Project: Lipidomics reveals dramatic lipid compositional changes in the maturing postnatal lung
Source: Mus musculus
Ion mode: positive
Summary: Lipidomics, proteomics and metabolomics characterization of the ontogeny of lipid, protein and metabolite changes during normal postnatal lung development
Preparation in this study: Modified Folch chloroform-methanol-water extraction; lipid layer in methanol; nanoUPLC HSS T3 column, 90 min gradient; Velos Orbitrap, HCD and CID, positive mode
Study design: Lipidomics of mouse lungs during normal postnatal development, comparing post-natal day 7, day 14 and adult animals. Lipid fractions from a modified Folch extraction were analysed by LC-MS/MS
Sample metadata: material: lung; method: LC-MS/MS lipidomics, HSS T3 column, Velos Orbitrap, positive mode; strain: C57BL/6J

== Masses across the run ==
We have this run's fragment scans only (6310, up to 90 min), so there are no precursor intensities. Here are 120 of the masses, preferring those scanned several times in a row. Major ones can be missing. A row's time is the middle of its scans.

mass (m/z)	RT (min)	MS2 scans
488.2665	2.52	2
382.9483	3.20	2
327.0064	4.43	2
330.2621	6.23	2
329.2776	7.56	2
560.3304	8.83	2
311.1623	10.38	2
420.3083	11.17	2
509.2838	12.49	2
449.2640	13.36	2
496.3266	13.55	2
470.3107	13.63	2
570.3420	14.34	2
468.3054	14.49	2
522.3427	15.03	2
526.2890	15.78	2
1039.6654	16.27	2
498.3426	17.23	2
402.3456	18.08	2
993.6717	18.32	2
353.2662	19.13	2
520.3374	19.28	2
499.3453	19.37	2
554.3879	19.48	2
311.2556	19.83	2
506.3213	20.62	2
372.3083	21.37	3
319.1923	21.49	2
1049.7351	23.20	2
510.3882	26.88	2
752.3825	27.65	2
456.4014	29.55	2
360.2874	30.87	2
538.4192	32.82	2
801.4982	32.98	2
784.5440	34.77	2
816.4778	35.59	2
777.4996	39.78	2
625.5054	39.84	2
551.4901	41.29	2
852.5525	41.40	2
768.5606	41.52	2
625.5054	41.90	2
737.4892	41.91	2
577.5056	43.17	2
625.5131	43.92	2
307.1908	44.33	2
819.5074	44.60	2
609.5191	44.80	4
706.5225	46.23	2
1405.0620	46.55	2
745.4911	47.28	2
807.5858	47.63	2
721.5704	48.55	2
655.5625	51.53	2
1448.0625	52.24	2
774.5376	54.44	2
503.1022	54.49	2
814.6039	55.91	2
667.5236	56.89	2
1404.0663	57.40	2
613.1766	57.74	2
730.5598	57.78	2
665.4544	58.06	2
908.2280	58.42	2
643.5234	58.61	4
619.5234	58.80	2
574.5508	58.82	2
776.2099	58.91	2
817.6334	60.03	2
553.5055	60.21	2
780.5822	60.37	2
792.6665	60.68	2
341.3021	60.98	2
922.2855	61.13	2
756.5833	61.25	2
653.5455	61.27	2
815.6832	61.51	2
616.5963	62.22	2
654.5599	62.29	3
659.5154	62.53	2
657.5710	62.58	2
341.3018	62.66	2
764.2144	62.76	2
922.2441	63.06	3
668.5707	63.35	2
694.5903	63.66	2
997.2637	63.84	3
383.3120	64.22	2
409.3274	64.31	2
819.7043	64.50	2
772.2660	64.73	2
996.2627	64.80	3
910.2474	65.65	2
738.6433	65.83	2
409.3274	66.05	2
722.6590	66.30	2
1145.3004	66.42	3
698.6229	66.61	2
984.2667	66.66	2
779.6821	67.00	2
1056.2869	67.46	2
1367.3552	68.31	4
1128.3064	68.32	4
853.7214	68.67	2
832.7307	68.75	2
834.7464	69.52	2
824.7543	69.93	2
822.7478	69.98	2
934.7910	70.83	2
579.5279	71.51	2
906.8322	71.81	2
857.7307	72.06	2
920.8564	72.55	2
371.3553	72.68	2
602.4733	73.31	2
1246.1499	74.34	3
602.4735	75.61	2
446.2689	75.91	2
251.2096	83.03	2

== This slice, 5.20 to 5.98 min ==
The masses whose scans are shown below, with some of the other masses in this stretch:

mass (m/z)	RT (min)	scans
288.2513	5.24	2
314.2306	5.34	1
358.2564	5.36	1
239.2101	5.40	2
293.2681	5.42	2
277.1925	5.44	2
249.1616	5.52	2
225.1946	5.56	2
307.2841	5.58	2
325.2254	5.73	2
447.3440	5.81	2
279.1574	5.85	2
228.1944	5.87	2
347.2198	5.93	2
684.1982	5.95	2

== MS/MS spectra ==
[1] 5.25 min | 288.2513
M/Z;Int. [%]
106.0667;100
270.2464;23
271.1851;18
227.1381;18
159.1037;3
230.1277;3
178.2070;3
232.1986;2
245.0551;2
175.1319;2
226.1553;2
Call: Best ion formula, uncertain: C16H34NO3+. Much of the strong signal is not assigned to this ion.

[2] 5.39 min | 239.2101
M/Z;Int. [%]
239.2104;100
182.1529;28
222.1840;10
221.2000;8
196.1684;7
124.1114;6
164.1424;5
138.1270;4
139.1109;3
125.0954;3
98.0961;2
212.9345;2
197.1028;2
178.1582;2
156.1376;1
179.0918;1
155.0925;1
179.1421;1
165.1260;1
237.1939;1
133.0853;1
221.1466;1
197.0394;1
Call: Likely formula C14H26N2O ([M+H]+, ion C14H27N2O+).
Peak assignments:
239.2104: C14H27N2O+ (precursor)
222.1840: C14H24NO+ loss of NH3
221.2000: C14H25N2+ loss of H2O
196.1684: C12H22NO+ loss of C2H5N
182.1529: C11H20NO+ loss of C3H7N
178.1582: C12H20N+ loss of C2H7NO
164.1424: C11H18N+ loss of C3H9NO
156.1376: C9H18NO+ loss of C5H9N
139.1109: C9H15O+ loss of C5H12N2
138.1270: C9H16N+ loss of C5H11NO
125.0954: C8H13O+ loss of C6H14N2
124.1114: C8H14N+ loss of C6H13NO
98.0961: C6H12N+ loss of C8H15NO

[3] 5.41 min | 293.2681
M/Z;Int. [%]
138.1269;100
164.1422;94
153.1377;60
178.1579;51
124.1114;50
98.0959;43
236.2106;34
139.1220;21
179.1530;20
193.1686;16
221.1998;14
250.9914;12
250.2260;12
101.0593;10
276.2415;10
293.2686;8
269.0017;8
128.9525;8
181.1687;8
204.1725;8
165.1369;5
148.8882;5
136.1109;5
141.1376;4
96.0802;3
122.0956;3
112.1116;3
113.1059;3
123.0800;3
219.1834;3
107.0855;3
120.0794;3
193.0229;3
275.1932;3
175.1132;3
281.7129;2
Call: Likely formula C17H32N4 ([M+H]+, ion C17H33N4+).
Peak assignments:
293.2686: C17H33N4+ (precursor)
276.2415: C17H30N3+ loss of NH3
250.2260: C15H28N3+ loss of C2H5N
236.2106: C14H26N3+ loss of C3H7N
221.1998: C14H25N2+ loss of C3H8N2
193.1686: C12H21N2+ loss of C5H12N2
181.1687: C11H21N2+ loss of C6H12N2
179.1530: C11H19N2+ loss of C6H14N2
178.1579: C12H20N+ loss of C5H13N3
165.1369: C10H17N2+ loss of C7H16N2
164.1422: C11H18N+ loss of C6H15N3
153.1377: C9H17N2+ loss of C8H16N2
141.1376: C8H17N2+ loss of C9H16N2
139.1220: C8H15N2+ loss of C9H18N2
138.1269: C9H16N+ loss of C8H17N3
136.1109: C9H14N+ loss of C8H19N3
124.1114: C8H14N+ loss of C9H19N3
98.0959: C6H12N+ loss of C11H21N3

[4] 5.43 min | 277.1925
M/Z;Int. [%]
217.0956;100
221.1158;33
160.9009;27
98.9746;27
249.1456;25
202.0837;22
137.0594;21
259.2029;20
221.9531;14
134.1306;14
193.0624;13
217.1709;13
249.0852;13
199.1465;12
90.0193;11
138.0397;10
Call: Mass differences fit C6H6 to 199.1465. Low-mass fragments fit 137.0594 C8H9O2+. No confident formula. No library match.

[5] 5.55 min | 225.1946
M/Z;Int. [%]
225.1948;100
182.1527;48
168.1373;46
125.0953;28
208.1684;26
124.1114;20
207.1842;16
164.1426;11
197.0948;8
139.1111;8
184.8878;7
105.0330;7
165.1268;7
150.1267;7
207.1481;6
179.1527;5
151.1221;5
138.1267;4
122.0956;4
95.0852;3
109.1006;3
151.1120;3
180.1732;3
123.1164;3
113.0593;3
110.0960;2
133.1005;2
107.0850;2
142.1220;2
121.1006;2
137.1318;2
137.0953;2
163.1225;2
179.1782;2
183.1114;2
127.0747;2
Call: Likely formula C13H24N2O ([M+H]+, ion C13H25N2O+).
Peak assignments:
225.1948: C13H25N2O+ (precursor)
208.1684: C13H22NO+ loss of NH3
207.1842: C13H23N2+ loss of H2O
182.1527: C11H20NO+ loss of C2H5N
180.1732: C12H22N+ loss of CH3NO
179.1527: C11H19N2+ loss of C2H6O
168.1373: C10H18NO+ loss of C3H7N
165.1268: C11H17O+ loss of C2H8N2
164.1426: C11H18N+ loss of C2H7NO
163.1225: C10H15N2+
151.1221: C9H15N2+ loss of C4H10O
150.1267: C10H16N+ loss of C3H9NO
142.1220: C8H16NO+ loss of C5H9N
139.1111: C9H15O+ loss of C4H10N2
138.1267: C9H16N+ loss of C4H9NO
137.1318: C10H17+ loss of C3H8N2O
137.0953: C9H13O+ loss of C4H12N2
133.1005: C10H13+
125.0953: C8H13O+ loss of C5H12N2
124.1114: C8H14N+ loss of C5H11NO
123.1164: C9H15+ loss of C4H10N2O
122.0956: C8H12N+ loss of C5H13NO
121.1006: C9H13+ loss of C4H12N2O
110.0960: C7H12N+ loss of C6H13NO
109.1006: C8H13+ loss of C5H12N2O
107.0850: C8H11+ loss of C5H14N2O
105.0330: C7H5O+
95.0852: C7H11+ loss of C6H14N2O

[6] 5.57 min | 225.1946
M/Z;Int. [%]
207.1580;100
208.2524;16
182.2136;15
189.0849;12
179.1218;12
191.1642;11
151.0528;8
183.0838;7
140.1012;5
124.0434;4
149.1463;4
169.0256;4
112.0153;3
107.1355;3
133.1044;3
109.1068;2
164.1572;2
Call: Composition C13H25N2O+; not identified further. This scan alone may not settle the call. Much of the strong signal is not assigned to this ion.

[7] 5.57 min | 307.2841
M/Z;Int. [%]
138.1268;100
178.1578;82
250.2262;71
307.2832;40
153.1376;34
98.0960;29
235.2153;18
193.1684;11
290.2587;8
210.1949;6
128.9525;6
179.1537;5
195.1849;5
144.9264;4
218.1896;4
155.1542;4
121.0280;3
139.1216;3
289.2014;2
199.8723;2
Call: Likely formula C18H34N4 ([M+H]+, ion C18H35N4+).
Peak assignments:
307.2832: C18H35N4+ (precursor)
290.2587: C18H32N3+ loss of NH3
250.2262: C15H28N3+ loss of C3H7N
235.2153: C15H27N2+ loss of C3H8N2
218.1896: C15H24N+ loss of C3H11N3
210.1949: C12H24N3+ loss of C6H11N
195.1849: C12H23N2+ loss of C6H12N2
193.1684: C12H21N2+ loss of C6H14N2
179.1537: C11H19N2+ loss of C7H16N2
178.1578: C12H20N+ loss of C6H15N3
153.1376: C9H17N2+ loss of C9H18N2
138.1268: C9H16N+ loss of C9H19N3
98.0960: C6H12N+
Candidates for C18H34N4 [M+H]+, with the chance of each:
CC1(C)CC(=NN=C2CC(C)(C)NC(C)(C)C2)CC(C)(C)N1, p=0.22
CCC1CC(=NN=C2CC(C)(C)NC(C)(C)C2)CC(C)(C)N1, p=0.09
not listed, p=0.69

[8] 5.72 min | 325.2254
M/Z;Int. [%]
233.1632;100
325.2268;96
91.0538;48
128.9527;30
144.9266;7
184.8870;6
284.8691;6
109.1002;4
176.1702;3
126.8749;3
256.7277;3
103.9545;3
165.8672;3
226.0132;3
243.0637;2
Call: Composition C21H29N2O+; not identified further.
Peak assignments:
325.2268: C21H29N2O+ (precursor)
233.1632: C14H21N2O+ loss of C7H8
91.0538: C7H7+

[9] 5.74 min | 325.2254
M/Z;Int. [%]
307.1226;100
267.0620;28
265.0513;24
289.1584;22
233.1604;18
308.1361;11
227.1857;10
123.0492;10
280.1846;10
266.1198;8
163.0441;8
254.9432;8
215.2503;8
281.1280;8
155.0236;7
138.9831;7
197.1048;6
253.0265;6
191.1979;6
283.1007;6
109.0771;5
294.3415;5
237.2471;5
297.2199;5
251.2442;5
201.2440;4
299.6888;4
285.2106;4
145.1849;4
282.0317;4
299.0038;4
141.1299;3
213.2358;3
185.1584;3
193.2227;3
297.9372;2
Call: Best ion formula, uncertain: C21H29N2O+. Much of the strong signal is not assigned to this ion.

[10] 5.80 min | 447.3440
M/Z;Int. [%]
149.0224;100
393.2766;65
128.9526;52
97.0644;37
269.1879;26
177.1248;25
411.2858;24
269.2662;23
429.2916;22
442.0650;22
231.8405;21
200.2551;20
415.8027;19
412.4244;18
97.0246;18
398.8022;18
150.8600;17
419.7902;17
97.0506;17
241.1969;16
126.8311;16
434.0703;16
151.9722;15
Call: [M+H]+ of C28H46O4; a weak lead is Didecyl phthalate, CCCCCCCCCCOC(=O)c1ccccc1C(=O)OCCCCCCCCCC or something close to it.

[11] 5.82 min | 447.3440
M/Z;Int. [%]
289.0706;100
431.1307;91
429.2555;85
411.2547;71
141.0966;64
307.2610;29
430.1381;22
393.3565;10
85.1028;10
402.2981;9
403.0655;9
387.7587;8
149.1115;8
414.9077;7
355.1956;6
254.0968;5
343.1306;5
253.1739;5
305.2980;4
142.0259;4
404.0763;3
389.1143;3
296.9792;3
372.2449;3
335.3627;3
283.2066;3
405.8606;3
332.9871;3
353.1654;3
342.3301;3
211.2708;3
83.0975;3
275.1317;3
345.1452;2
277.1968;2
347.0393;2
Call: Best ion formula, uncertain: C28H47O4+. Much of the strong signal is not assigned to this ion.

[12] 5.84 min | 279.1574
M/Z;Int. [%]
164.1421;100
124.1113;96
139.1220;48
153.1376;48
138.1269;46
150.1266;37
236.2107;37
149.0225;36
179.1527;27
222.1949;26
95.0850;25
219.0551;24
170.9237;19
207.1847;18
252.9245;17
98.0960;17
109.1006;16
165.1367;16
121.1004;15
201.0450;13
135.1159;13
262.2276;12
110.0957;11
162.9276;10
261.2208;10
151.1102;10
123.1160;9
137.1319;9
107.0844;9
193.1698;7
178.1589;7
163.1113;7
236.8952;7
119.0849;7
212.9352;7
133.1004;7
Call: Best ion formula, uncertain: C16H23O4+.

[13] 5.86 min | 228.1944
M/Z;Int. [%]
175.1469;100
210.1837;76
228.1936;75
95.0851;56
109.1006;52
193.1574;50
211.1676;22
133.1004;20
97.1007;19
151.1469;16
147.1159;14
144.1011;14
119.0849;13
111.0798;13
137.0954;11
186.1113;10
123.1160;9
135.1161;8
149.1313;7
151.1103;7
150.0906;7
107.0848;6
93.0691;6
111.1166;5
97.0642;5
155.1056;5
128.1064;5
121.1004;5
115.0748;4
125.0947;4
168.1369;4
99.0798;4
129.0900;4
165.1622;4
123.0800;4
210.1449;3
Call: Composition C13H26NO2+; not identified further.
Peak assignments:
228.1936: C13H26NO2+ (precursor)
211.1676: C13H23O2+ loss of NH3
210.1837: C13H24NO+ loss of H2O
193.1574: C13H21O+ loss of H2O + NH3
175.1469: C13H19+ loss of 2 H2O + NH3
168.1369: C10H18NO+ loss of C3H8O
155.1056: C9H15O2+ loss of C4H11N
151.1469: C11H19+ loss of C2H7NO2
151.1103: C10H15O+
149.1313: C11H17+
147.1159: C11H15+
144.1011: C7H14NO2+ loss of C6H12
135.1161: C10H15+
133.1004: C10H13+
129.0900: C7H13O2+ loss of C6H13N
128.1064: C7H14NO+ loss of C6H12O
125.0947: C8H13O+ loss of C5H13NO
123.1160: C9H15+ loss of C4H11NO2
121.1004: C9H13+
119.0849: C9H11+
115.0748: C6H11O2+ loss of C7H15N
111.1166: C8H15+ loss of C5H11NO2
111.0798: C7H11O+ loss of C6H15NO
109.1006: C8H13+ loss of C5H13NO2
107.0848: C8H11+
99.0798: C6H11O+ loss of C7H15NO
97.1007: C7H13+ loss of C6H13NO2
97.0642: C6H9O+ loss of C7H17NO
95.0851: C7H11+ loss of C6H15NO2
93.0691: C7H9+

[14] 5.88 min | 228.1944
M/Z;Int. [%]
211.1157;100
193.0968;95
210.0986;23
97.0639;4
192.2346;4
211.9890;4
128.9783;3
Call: Composition C13H26NO2+; not identified further. This scan alone may not settle the call. Much of the strong signal is not assigned to this ion.

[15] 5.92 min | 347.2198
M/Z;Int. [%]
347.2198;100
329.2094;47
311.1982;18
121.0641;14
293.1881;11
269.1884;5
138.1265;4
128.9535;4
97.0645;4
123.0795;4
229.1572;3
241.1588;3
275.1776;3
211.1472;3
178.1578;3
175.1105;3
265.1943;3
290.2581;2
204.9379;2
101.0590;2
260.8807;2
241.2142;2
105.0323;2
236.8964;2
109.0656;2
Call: C21H30O4, [M+H]+: Corticosterone or an isomer (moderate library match). CC12CCC(=O)C=C1CCC1C2C(O)CC2(C)C(C(=O)CO)CCC12.
Peak assignments:
347.2198: C21H31O4+ (precursor)
329.2094: C21H29O3+ loss of H2O
311.1982: C21H27O2+ loss of 2 H2O
293.1881: C21H25O+ loss of 3 H2O
269.1884: C19H25O+ loss of C2H6O3
123.0795: C8H11O+
121.0641: C8H9O+
101.0590: C5H9O2+
97.0645: C6H9O+

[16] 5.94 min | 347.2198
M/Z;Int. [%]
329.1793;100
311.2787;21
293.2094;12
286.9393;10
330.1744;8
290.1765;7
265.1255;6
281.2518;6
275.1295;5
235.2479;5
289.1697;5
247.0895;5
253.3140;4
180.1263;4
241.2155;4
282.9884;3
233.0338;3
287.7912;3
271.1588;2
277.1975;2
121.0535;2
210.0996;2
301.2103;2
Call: Composition C21H31O4+; not identified further. This scan alone may not settle the call. Much of the strong signal is not assigned to this ion.

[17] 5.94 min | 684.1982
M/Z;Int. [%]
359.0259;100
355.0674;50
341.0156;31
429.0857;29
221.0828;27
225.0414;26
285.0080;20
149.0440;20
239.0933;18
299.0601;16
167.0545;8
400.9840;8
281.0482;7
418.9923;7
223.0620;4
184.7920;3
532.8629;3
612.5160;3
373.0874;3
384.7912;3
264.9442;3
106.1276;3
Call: Likely siloxane background ion.

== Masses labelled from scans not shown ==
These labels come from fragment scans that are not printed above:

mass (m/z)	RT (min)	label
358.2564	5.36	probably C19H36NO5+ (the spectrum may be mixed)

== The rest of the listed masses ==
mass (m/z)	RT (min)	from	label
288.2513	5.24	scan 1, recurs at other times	tentatively C16H34NO3+ (the spectrum may be mixed) (perhaps background, or a peak's tail)
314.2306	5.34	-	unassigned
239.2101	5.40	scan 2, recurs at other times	probably C14H26N2O [M+H]+ (perhaps background, or a peak's tail)
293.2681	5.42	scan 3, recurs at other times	probably C17H32N4 [M+H]+ (perhaps background, or a peak's tail)
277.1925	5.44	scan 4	unassigned
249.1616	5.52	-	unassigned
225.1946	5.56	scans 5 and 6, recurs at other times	probably C13H24N2O [M+H]+ (perhaps background, or a peak's tail)
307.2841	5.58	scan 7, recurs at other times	probably C18H34N4 [M+H]+ (perhaps background, or a peak's tail)
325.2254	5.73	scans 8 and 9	C21H29N2O+
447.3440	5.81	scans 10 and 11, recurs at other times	tentatively Didecyl phthalate or an isomer, C28H46O4 [M+H]+, usually a lab contaminant (perhaps background, or a peak's tail)
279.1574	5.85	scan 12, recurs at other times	tentatively C16H23O4+ (perhaps background, or a peak's tail)
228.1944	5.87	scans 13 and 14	C13H26NO2+
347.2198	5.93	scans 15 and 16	tentatively Corticosterone or an isomer, C21H30O4 [M+H]+
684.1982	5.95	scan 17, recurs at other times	probably a siloxane background ion (perhaps background, or a peak's tail)